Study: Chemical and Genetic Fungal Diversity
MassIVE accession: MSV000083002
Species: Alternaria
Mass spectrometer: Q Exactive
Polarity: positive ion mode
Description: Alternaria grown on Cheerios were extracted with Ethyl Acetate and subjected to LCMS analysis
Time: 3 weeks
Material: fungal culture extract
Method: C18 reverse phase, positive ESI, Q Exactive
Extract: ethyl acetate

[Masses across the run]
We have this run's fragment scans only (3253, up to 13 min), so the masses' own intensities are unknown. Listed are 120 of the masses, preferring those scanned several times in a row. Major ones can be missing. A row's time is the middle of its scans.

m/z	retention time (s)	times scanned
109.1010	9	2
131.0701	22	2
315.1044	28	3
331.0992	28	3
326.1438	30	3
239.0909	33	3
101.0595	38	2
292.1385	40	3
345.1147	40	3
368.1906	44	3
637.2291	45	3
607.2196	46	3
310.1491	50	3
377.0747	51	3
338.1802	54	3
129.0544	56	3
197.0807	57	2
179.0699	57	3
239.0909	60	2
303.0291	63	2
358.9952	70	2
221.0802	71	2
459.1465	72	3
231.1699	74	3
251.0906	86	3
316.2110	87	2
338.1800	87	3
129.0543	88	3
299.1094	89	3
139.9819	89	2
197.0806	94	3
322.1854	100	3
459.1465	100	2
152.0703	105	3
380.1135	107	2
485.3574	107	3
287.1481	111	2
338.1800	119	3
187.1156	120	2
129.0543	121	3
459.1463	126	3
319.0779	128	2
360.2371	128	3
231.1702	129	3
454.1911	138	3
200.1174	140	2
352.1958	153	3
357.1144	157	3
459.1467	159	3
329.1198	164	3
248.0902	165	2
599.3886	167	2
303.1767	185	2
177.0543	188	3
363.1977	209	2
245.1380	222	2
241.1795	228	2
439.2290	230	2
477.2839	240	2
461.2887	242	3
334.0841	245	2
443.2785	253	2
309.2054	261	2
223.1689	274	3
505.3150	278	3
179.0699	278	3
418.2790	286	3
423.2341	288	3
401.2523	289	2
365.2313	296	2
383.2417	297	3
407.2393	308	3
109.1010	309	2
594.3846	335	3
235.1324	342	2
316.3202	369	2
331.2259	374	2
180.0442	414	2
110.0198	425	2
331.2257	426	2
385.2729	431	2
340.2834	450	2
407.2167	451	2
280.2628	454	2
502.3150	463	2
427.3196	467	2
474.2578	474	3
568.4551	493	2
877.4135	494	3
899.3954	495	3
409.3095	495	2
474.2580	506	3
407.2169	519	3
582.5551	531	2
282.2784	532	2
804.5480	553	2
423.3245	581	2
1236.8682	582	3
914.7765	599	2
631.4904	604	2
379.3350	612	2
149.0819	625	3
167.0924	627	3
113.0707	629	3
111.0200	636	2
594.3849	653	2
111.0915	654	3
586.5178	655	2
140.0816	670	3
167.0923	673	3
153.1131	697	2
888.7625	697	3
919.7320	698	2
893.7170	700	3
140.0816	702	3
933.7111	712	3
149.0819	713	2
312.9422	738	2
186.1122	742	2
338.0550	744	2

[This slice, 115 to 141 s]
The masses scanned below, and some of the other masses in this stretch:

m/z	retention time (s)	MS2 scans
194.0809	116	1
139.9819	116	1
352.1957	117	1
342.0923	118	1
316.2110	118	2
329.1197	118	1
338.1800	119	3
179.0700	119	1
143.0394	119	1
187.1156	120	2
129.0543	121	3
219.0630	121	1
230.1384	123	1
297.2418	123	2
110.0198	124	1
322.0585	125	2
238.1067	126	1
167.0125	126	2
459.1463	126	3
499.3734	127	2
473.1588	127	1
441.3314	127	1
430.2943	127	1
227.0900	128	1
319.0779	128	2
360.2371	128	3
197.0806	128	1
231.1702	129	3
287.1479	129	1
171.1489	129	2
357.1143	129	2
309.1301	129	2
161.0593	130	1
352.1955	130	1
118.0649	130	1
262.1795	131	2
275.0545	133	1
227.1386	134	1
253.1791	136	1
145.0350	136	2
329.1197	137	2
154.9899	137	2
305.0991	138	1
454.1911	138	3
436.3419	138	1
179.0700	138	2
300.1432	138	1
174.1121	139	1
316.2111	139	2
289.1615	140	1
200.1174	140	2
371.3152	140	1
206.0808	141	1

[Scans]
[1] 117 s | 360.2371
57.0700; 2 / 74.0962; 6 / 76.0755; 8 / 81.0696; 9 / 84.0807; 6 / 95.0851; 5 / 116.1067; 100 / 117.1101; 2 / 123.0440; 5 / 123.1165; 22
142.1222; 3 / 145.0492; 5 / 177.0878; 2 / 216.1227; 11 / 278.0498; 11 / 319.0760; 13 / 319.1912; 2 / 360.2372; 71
Ion C18H34NO6+, likely [M+H]+ of C18H33NO6; structure open. A better scan would help confirm this.
Fragment ions: m/z 360.2372 C18H34NO6+ precursor; m/z 216.1227 C10H18NO4+ loss of C8H16O2; m/z 145.0492 C6H9O4+; m/z 123.1165 C9H15+; m/z 123.0440 C7H7O2+; m/z 116.1067 C6H14NO+; m/z 95.0851 C7H11+; m/z 84.0807 C5H10N+; m/z 81.0696 C6H9+; m/z 76.0755 C3H10NO+; m/z 74.0962 C4H12N+

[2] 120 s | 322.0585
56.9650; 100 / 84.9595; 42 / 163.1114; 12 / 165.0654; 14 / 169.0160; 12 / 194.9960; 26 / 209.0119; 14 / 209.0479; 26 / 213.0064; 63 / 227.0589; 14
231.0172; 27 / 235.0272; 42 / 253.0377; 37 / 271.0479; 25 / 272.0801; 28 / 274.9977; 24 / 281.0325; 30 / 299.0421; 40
Likely calcium adduct ion: CaC13H16NO6+.

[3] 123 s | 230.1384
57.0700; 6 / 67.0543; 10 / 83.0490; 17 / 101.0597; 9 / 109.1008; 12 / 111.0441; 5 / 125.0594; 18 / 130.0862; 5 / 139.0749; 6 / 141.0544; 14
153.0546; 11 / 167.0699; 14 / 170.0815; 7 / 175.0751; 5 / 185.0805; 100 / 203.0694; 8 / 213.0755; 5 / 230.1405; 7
Ion C11H20NO4+, likely [M+NH4]+ of C11H16O4; structure open.
Fragment ions: m/z 230.1405 C11H20NO4+ precursor; m/z 185.0805 C9H13O4+ loss of C2H7N; m/z 170.0815 C8H12NO3+ loss of C3H8O; m/z 167.0699 C9H11O3+; m/z 153.0546 C8H9O3+; m/z 141.0544 C7H9O3+ loss of C4H11NO; m/z 139.0749 C8H11O2+ loss of C3H9NO2; m/z 125.0594 C7H9O2+ loss of C4H11NO2; m/z 111.0441 C6H7O2+ loss of C5H13NO2; m/z 109.1008 C8H13+ loss of C3H7NO4; m/z 101.0597 C5H9O2+ loss of C6H11NO2; m/z 83.0490 C5H7O+ loss of C6H13NO3; m/z 67.0543 C5H7+ loss of C6H13NO4; m/z 57.0700 C4H9+ loss of C7H11NO4

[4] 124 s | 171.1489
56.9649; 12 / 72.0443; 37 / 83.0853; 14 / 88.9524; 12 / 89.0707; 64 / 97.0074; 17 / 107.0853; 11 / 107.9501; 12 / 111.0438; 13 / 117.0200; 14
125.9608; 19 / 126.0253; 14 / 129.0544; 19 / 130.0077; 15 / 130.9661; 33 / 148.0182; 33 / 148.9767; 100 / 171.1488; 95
Ion formula C9H19N2O+; adduct and structure open. A better scan would help confirm this. Much of the strong signal is not assigned to this ion.

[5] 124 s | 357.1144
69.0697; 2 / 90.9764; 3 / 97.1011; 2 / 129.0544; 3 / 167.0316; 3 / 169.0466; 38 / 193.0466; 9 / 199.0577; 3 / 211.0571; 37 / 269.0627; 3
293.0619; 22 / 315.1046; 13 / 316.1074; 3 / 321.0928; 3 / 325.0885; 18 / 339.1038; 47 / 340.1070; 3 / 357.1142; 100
Ion C14H22NaO9+, likely [M+Na]+ of C14H22O9; structure open.
Fragment ions: m/z 357.1142 C14H22NaO9+ precursor; m/z 339.1038 C14H20NaO8+ loss of H2O; m/z 325.0885 C13H18NaO8+ loss of CH4O; m/z 315.1046 C12H20NaO8+ loss of C2H2O; m/z 269.0627 C10H14NaO7+ loss of C4H8O2; m/z 211.0571 C8H12NaO5+ loss of C6H10O4; m/z 199.0577 C7H12NaO5+ loss of C7H10O4; m/z 193.0466 C8H10NaO4+ loss of C6H12O5; m/z 169.0466 C6H10NaO4+ loss of C8H12O5; m/z 167.0316 C6H8NaO4+ loss of C8H14O5; m/z 129.0544 C6H9O3+; m/z 97.1011 C7H13+; m/z 69.0697 C5H9+

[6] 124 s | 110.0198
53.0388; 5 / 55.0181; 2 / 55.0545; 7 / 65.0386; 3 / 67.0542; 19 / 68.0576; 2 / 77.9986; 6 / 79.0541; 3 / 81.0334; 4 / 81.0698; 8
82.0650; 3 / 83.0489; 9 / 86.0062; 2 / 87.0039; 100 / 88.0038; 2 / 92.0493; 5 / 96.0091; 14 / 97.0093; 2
Not annotated.

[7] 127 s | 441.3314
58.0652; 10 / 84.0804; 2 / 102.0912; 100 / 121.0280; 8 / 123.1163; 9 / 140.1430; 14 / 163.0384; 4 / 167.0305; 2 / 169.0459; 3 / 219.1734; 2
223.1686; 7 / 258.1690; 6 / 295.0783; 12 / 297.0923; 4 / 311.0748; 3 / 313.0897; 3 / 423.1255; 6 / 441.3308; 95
Ion C24H45N2O5+, likely [M+H]+ of C24H44N2O5; structure open.
Structure candidates for C24H44N2O5 [M+H]+, most likely first: CC1(C)CC(OC(=O)CCC(=O)OC2CC(C)(C)N(CCO)C(C)(C)C2)CC(C)(C)N1 (in silico), p=0.16; something else, p=0.84
Fragment ions: m/z 441.3308 C24H45N2O5+ precursor; m/z 258.1690 C13H24NO4+ loss of C11H21NO; m/z 223.1686 C14H23O2+; m/z 163.0384 C9H7O3+; m/z 140.1430 C9H18N+; m/z 123.1163 C9H15+; m/z 121.0280 C7H5O2+; m/z 102.0912 C5H12NO+; m/z 58.0652 C3H8N+

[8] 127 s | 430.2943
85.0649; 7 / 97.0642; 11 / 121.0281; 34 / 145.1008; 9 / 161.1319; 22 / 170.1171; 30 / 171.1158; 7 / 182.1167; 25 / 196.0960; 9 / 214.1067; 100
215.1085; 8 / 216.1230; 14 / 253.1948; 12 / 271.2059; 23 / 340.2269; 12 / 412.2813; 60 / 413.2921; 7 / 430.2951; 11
Likely CCC(C)c1c(O)c(C(=O)C2C3C(C)CC(C)CC3C=CC2C2(C)OC2C)c(O)n1C or a close isomer (C26H39NO4, [M+H]+).
Structure candidates for C26H39NO4 [M+H]+, most likely first: CCC(C)c1c(O)c(C(=O)C2C3C(C)CC(C)CC3C=CC2C2(C)OC2C)c(O)n1C, p=0.37; something else, p=0.63
Fragment ions: m/z 430.2951 C26H40NO4+ precursor; m/z 340.2269 C22H30NO2+ loss of C4H10O2; m/z 271.2059 C19H27O+ loss of C7H13NO3; m/z 253.1948 C19H25+ loss of C7H15NO4; m/z 216.1230 C10H18NO4+; m/z 214.1067 C10H16NO4+; m/z 196.0960 C10H14NO3+; m/z 182.1167 C10H16NO2+; m/z 171.1158 C13H15+; m/z 170.1171 C9H16NO2+; m/z 161.1319 C12H17+; m/z 145.1008 C11H13+; m/z 121.0281 C7H5O2+; m/z 97.0642 C6H9O+; m/z 85.0649 C5H9O+

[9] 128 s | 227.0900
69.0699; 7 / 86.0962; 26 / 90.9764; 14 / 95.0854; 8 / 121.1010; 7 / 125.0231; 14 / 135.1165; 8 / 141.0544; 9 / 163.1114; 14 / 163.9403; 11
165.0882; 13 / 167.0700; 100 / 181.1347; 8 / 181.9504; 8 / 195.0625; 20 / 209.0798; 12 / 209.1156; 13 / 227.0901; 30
Precursor loses H2O to 209.0798, C2H4O2 to 167.0700. Fragments with one fitting formula: 167.0700 C9H11O3+, 141.0544 C7H9O3+, 125.0231 C6H5O3+, 95.0854 C7H11+, 69.0699 C5H9+.

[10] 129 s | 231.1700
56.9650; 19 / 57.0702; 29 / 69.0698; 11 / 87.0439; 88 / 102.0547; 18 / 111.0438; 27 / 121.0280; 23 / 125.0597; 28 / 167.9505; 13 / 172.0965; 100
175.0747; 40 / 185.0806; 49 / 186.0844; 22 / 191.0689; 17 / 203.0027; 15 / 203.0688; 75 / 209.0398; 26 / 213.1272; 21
Tentative composition C11H23N2O3+.
Fragment ions: m/z 172.0965 C8H14NO3+ loss of C3H9N; m/z 125.0597 C7H9O2+; m/z 121.0280 C7H5O2+; m/z 111.0438 C6H7O2+; m/z 102.0547 C4H8NO2+ loss of C7H15NO; m/z 87.0439 C4H7O2+ loss of C7H16N2O; m/z 69.0698 C5H9+ loss of C6H14N2O3; m/z 57.0702 C4H9+ loss of C7H14N2O3

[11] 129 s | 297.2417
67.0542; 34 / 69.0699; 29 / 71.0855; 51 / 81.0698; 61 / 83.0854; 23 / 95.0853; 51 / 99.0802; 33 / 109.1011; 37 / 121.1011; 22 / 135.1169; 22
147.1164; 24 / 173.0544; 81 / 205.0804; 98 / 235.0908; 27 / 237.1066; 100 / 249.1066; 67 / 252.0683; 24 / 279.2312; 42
Ion formula C18H33O3+; adduct and structure open.
Fragment ions: m/z 279.2312 C18H31O2+ loss of H2O; m/z 147.1164 C11H15+; m/z 135.1169 C10H15+ loss of C8H18O3; m/z 109.1011 C8H13+ loss of C10H20O3; m/z 99.0802 C6H11O+ loss of C12H22O2; m/z 95.0853 C7H11+; m/z 83.0854 C6H11+; m/z 81.0698 C6H9+; m/z 71.0855 C5H11+; m/z 69.0699 C5H9+; m/z 67.0542 C5H7+

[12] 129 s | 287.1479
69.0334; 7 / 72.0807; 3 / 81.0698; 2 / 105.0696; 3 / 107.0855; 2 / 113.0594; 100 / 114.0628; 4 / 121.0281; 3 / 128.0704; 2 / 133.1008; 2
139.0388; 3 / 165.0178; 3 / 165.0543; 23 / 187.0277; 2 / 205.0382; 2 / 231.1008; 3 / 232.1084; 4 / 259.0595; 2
Tentatively C=C(C)C(=O)OCCOCCOCCOC(=O)C(=C)C (C14H22O6, [M+H]+). Class: Carboxylic acids and derivatives.
Structure candidates for C14H22O6 [M+H]+, most likely first: C=C(C)C(=O)OCCOCCOCCOC(=O)C(=C)C, p=0.68; something else, p=0.32
Fragment ions: m/z 113.0594 C6H9O2+ loss of C8H14O4; m/z 69.0334 C4H5O+

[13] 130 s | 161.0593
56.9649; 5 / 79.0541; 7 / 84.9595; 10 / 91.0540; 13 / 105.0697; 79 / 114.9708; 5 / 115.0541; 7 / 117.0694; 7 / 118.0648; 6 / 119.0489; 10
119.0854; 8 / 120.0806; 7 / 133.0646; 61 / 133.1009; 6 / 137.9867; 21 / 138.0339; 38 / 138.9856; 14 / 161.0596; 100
Ion formula C10H9O2+; adduct and structure open. A better scan would help confirm this.
Fragment ions: m/z 161.0596 C10H9O2+ precursor; m/z 133.0646 C9H9O+ loss of CO; m/z 119.0489 C8H7O+ loss of C2H2O; m/z 117.0694 C9H9+ loss of CO2; m/z 115.0541 C9H7+ loss of CH2O2; m/z 105.0697 C8H9+ loss of C2O2; m/z 91.0540 C7H7+ loss of C3H2O2; m/z 79.0541 C6H7+ loss of C4H2O2

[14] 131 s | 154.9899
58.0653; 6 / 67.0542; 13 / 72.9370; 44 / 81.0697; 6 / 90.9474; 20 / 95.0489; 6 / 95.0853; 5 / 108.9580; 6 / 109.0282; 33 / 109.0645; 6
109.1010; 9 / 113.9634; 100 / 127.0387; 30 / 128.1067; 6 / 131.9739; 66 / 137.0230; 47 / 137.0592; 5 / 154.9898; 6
Likely iron adduct ion: FeC4H7N2O+.

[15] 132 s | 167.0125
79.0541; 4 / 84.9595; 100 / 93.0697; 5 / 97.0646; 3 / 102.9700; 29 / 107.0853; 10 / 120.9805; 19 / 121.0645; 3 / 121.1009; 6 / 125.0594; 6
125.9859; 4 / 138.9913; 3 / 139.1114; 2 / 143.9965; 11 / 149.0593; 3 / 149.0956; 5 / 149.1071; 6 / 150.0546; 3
Likely inorganic or metal-containing ion.

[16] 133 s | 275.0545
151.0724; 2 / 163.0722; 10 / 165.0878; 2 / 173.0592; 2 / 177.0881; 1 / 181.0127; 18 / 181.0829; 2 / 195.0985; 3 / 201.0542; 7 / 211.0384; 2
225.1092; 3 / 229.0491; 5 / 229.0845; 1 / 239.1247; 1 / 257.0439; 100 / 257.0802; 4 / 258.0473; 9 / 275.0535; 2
Tentative composition C14H11O6+.
Fragment ions: m/z 275.0535 C14H11O6+ precursor; m/z 257.0439 C14H9O5+ loss of H2O; m/z 229.0491 C13H9O4+ loss of CH2O2; m/z 201.0542 C12H9O3+ loss of C2H2O3; m/z 181.0127 C8H5O5+ loss of C6H6O

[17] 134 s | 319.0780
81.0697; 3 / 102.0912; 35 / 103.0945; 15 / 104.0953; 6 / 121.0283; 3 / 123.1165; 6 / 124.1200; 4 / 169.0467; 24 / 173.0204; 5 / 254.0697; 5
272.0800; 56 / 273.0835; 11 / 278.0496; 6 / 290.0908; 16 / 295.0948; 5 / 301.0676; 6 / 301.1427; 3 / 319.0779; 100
Tentative composition C14H16NaO7+. The call may need more than this one scan.

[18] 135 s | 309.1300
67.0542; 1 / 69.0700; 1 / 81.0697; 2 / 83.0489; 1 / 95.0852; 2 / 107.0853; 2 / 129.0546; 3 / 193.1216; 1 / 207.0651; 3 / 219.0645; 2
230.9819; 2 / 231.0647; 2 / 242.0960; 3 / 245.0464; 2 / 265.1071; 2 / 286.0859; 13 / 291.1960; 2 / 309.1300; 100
Ion formula C14H22NaO6+; adduct and structure open. A better scan would help confirm this.

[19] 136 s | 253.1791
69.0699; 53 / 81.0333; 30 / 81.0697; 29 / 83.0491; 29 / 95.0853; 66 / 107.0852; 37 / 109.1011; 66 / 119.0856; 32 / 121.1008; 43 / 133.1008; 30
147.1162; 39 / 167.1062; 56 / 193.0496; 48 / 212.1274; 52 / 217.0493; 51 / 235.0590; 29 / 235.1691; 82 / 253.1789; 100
Ion formula C15H25O3+; adduct and structure open.
Fragment ions: m/z 253.1789 C15H25O3+ precursor; m/z 235.1691 C15H23O2+ loss of H2O; m/z 167.1062 C10H15O2+ loss of C5H10O; m/z 147.1162 C11H15+ loss of C4H10O3; m/z 133.1008 C10H13+ loss of C5H12O3; m/z 119.0856 C9H11+ loss of C6H14O3; m/z 109.1011 C8H13+ loss of C7H12O3; m/z 107.0852 C8H11+ loss of C7H14O3; m/z 95.0853 C7H11+ loss of C8H14O3; m/z 83.0491 C5H7O+ loss of C10H18O2; m/z 81.0697 C6H9+ loss of C9H16O3; m/z 81.0333 C5H5O+ loss of C10H20O2; m/z 69.0699 C5H9+ loss of C10H16O3

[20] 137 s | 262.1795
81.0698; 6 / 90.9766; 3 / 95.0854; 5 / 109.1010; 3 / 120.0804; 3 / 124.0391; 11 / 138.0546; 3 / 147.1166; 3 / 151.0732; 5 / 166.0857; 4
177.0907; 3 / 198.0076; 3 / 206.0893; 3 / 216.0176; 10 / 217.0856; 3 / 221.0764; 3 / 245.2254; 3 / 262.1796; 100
Ion formula C16H24NO2+; adduct and structure open. A better scan would help confirm this.
Fragment ions: m/z 262.1796 C16H24NO2+ precursor; m/z 177.0907 C11H13O2+ loss of C5H11N; m/z 166.0857 C9H12NO2+ loss of C7H12; m/z 147.1166 C11H15+ loss of C5H9NO2; m/z 138.0546 C7H8NO2+ loss of C9H16; m/z 124.0391 C6H6NO2+ loss of C10H18; m/z 120.0804 C8H10N+ loss of C8H14O2; m/z 109.1010 C8H13+ loss of C8H11NO2; m/z 95.0854 C7H11+ loss of C9H13NO2; m/z 81.0698 C6H9+ loss of C10H15NO2

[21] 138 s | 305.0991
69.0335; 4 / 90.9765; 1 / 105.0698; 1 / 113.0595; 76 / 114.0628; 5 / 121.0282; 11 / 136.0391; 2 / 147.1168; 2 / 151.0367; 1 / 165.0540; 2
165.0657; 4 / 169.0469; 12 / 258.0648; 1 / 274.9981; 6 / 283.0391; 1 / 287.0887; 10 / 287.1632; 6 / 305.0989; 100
Ion C14H18NaO6+, likely [M+Na]+ of C14H18O6; structure open.
Fragment ions: m/z 305.0989 C14H18NaO6+ precursor; m/z 287.0887 C14H16NaO5+ loss of H2O; m/z 169.0469 C6H10NaO4+ loss of C8H8O2; m/z 121.0282 C7H5O2+ loss of C7H13NaO4; m/z 113.0595 C6H9O2+ loss of C8H9NaO4; m/z 69.0335 C4H5O+

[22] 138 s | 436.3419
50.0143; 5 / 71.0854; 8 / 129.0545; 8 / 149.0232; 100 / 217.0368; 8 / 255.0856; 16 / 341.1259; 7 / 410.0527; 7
Ion formula C26H46NO4+; adduct and structure open. A better scan would help confirm this.
Structure candidates for C26H42O4 [M+NH4]+, most likely first: Diisononyl phthalate, CC(C)CCCCCCOC(=O)c1ccccc1C(=O)OCCCCCCC(C)C, p=0.21; Dinonyl phthalate, CCCCCCCCCOC(=O)c1ccccc1C(=O)OCCCCCCCCC, p=0.05; Octyl decyl phthalate, CCCCCCCCCCOC(=O)c1ccccc1C(=O)OCCCCCCCC, p=0.03; something else, p=0.71
Fragment ions: m/z 149.0232 C8H5O3+; m/z 129.0545 C6H9O3+; m/z 71.0854 C5H11+

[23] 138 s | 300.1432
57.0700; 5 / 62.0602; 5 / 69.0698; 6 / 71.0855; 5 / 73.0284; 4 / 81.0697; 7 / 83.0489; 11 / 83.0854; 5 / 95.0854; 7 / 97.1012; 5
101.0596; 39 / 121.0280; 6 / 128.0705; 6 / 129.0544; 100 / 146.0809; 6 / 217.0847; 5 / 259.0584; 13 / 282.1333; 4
Elutes with scan 21, and together they fit one molecule, C14H18O6, as [M+Na]+ there and [M+NH4]+ here. So this ion is probably C14H22NO6+.
Fragment ions: m/z 282.1333 C14H20NO5+ loss of H2O; m/z 217.0847 C13H13O3+; m/z 129.0544 C6H9O3+ loss of C8H13NO3; m/z 121.0280 C7H5O2+ loss of C7H17NO4; m/z 101.0596 C5H9O2+ loss of C9H13NO4; m/z 97.1012 C7H13+; m/z 95.0854 C7H11+; m/z 83.0854 C6H11+; m/z 83.0489 C5H7O+; m/z 81.0697 C6H9+; m/z 73.0284 C3H5O2+; m/z 71.0855 C5H11+; m/z 69.0698 C5H9+; m/z 57.0700 C4H9+

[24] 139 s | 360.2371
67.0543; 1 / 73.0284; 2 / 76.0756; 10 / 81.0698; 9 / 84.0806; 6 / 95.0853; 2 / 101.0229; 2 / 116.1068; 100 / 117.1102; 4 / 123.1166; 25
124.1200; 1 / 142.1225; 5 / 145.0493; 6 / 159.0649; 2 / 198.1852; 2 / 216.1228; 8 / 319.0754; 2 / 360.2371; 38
Ion C18H34NO6+, likely [M+H]+ of C18H33NO6; structure open.
Fragment ions: m/z 360.2371 C18H34NO6+ precursor; m/z 216.1228 C10H18NO4+ loss of C8H16O2; m/z 145.0493 C6H9O4+; m/z 142.1225 C8H16NO+; m/z 123.1166 C9H15+; m/z 116.1068 C6H14NO+; m/z 84.0806 C5H10N+; m/z 81.0698 C6H9+; m/z 76.0756 C3H10NO+

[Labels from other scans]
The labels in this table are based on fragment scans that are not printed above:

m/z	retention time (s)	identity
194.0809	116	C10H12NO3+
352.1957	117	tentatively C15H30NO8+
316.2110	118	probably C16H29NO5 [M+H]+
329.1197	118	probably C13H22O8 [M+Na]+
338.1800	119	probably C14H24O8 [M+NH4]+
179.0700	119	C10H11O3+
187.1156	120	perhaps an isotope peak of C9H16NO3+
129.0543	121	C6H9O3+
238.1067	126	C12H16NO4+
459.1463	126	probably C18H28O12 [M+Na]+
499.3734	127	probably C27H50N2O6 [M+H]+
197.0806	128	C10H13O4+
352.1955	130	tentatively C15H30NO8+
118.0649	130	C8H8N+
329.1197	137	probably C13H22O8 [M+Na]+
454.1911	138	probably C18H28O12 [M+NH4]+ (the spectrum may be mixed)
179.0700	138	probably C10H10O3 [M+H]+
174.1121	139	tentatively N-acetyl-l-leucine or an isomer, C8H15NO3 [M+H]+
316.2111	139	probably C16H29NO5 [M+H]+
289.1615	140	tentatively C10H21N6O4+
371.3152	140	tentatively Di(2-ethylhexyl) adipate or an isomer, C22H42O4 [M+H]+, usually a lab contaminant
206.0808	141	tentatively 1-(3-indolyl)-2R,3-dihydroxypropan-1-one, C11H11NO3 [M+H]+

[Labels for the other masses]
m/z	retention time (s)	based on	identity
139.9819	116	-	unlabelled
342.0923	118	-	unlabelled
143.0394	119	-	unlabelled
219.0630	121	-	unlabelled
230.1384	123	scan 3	probably C11H16O4 [M+NH4]+
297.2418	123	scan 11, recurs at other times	C18H33O3+ (perhaps background, or a peak's tail)
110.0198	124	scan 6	unlabelled
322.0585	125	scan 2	probably a calcium adduct ion
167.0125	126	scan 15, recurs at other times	probably an inorganic or metal-containing ion (perhaps background, or a peak's tail)
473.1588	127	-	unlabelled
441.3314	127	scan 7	probably C24H44N2O5 [M+H]+
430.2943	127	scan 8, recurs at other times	likely CCC(C)c1c(O)c(C(=O)C2C3C(C)CC(C)CC3C=CC2C2(C)OC2C)c(O)n1C or an isomer, C26H39NO4 [M+H]+ (perhaps background, or a peak's tail)
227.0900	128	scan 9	unlabelled
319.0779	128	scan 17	tentatively C14H16NaO7+
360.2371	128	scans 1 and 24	probably C18H33NO6 [M+H]+
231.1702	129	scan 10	tentatively C11H23N2O3+
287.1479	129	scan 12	tentatively C=C(C)C(=O)OCCOCCOCCOC(=O)C(=C)C, C14H22O6 [M+H]+, usually a lab contaminant
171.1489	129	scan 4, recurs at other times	probably C9H19N2O+ (the spectrum may be mixed) (perhaps background, or a peak's tail)
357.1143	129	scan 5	probably C14H22O9 [M+Na]+
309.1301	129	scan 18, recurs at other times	probably C14H22NaO6+ (perhaps background, or a peak's tail)
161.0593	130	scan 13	probably C10H9O2+
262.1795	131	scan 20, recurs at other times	probably C16H24NO2+ (perhaps background, or a peak's tail)
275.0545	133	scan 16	tentatively C14H11O6+
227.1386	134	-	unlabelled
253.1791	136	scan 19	C15H25O3+
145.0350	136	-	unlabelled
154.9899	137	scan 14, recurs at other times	probably an iron adduct ion (perhaps background, or a peak's tail)
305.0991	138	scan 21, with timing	probably [M+Na]+ of the molecule that gives 300.1432 (C14H18O6)
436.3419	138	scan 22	probably C26H46NO4+
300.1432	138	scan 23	probably C14H18O6 [M+NH4]+
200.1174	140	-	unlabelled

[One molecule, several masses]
- At 138 s, 2 masses probably come from one molecule, C14H18O6: 300.1432 [M+NH4]+ and 305.0991 [M+Na]+.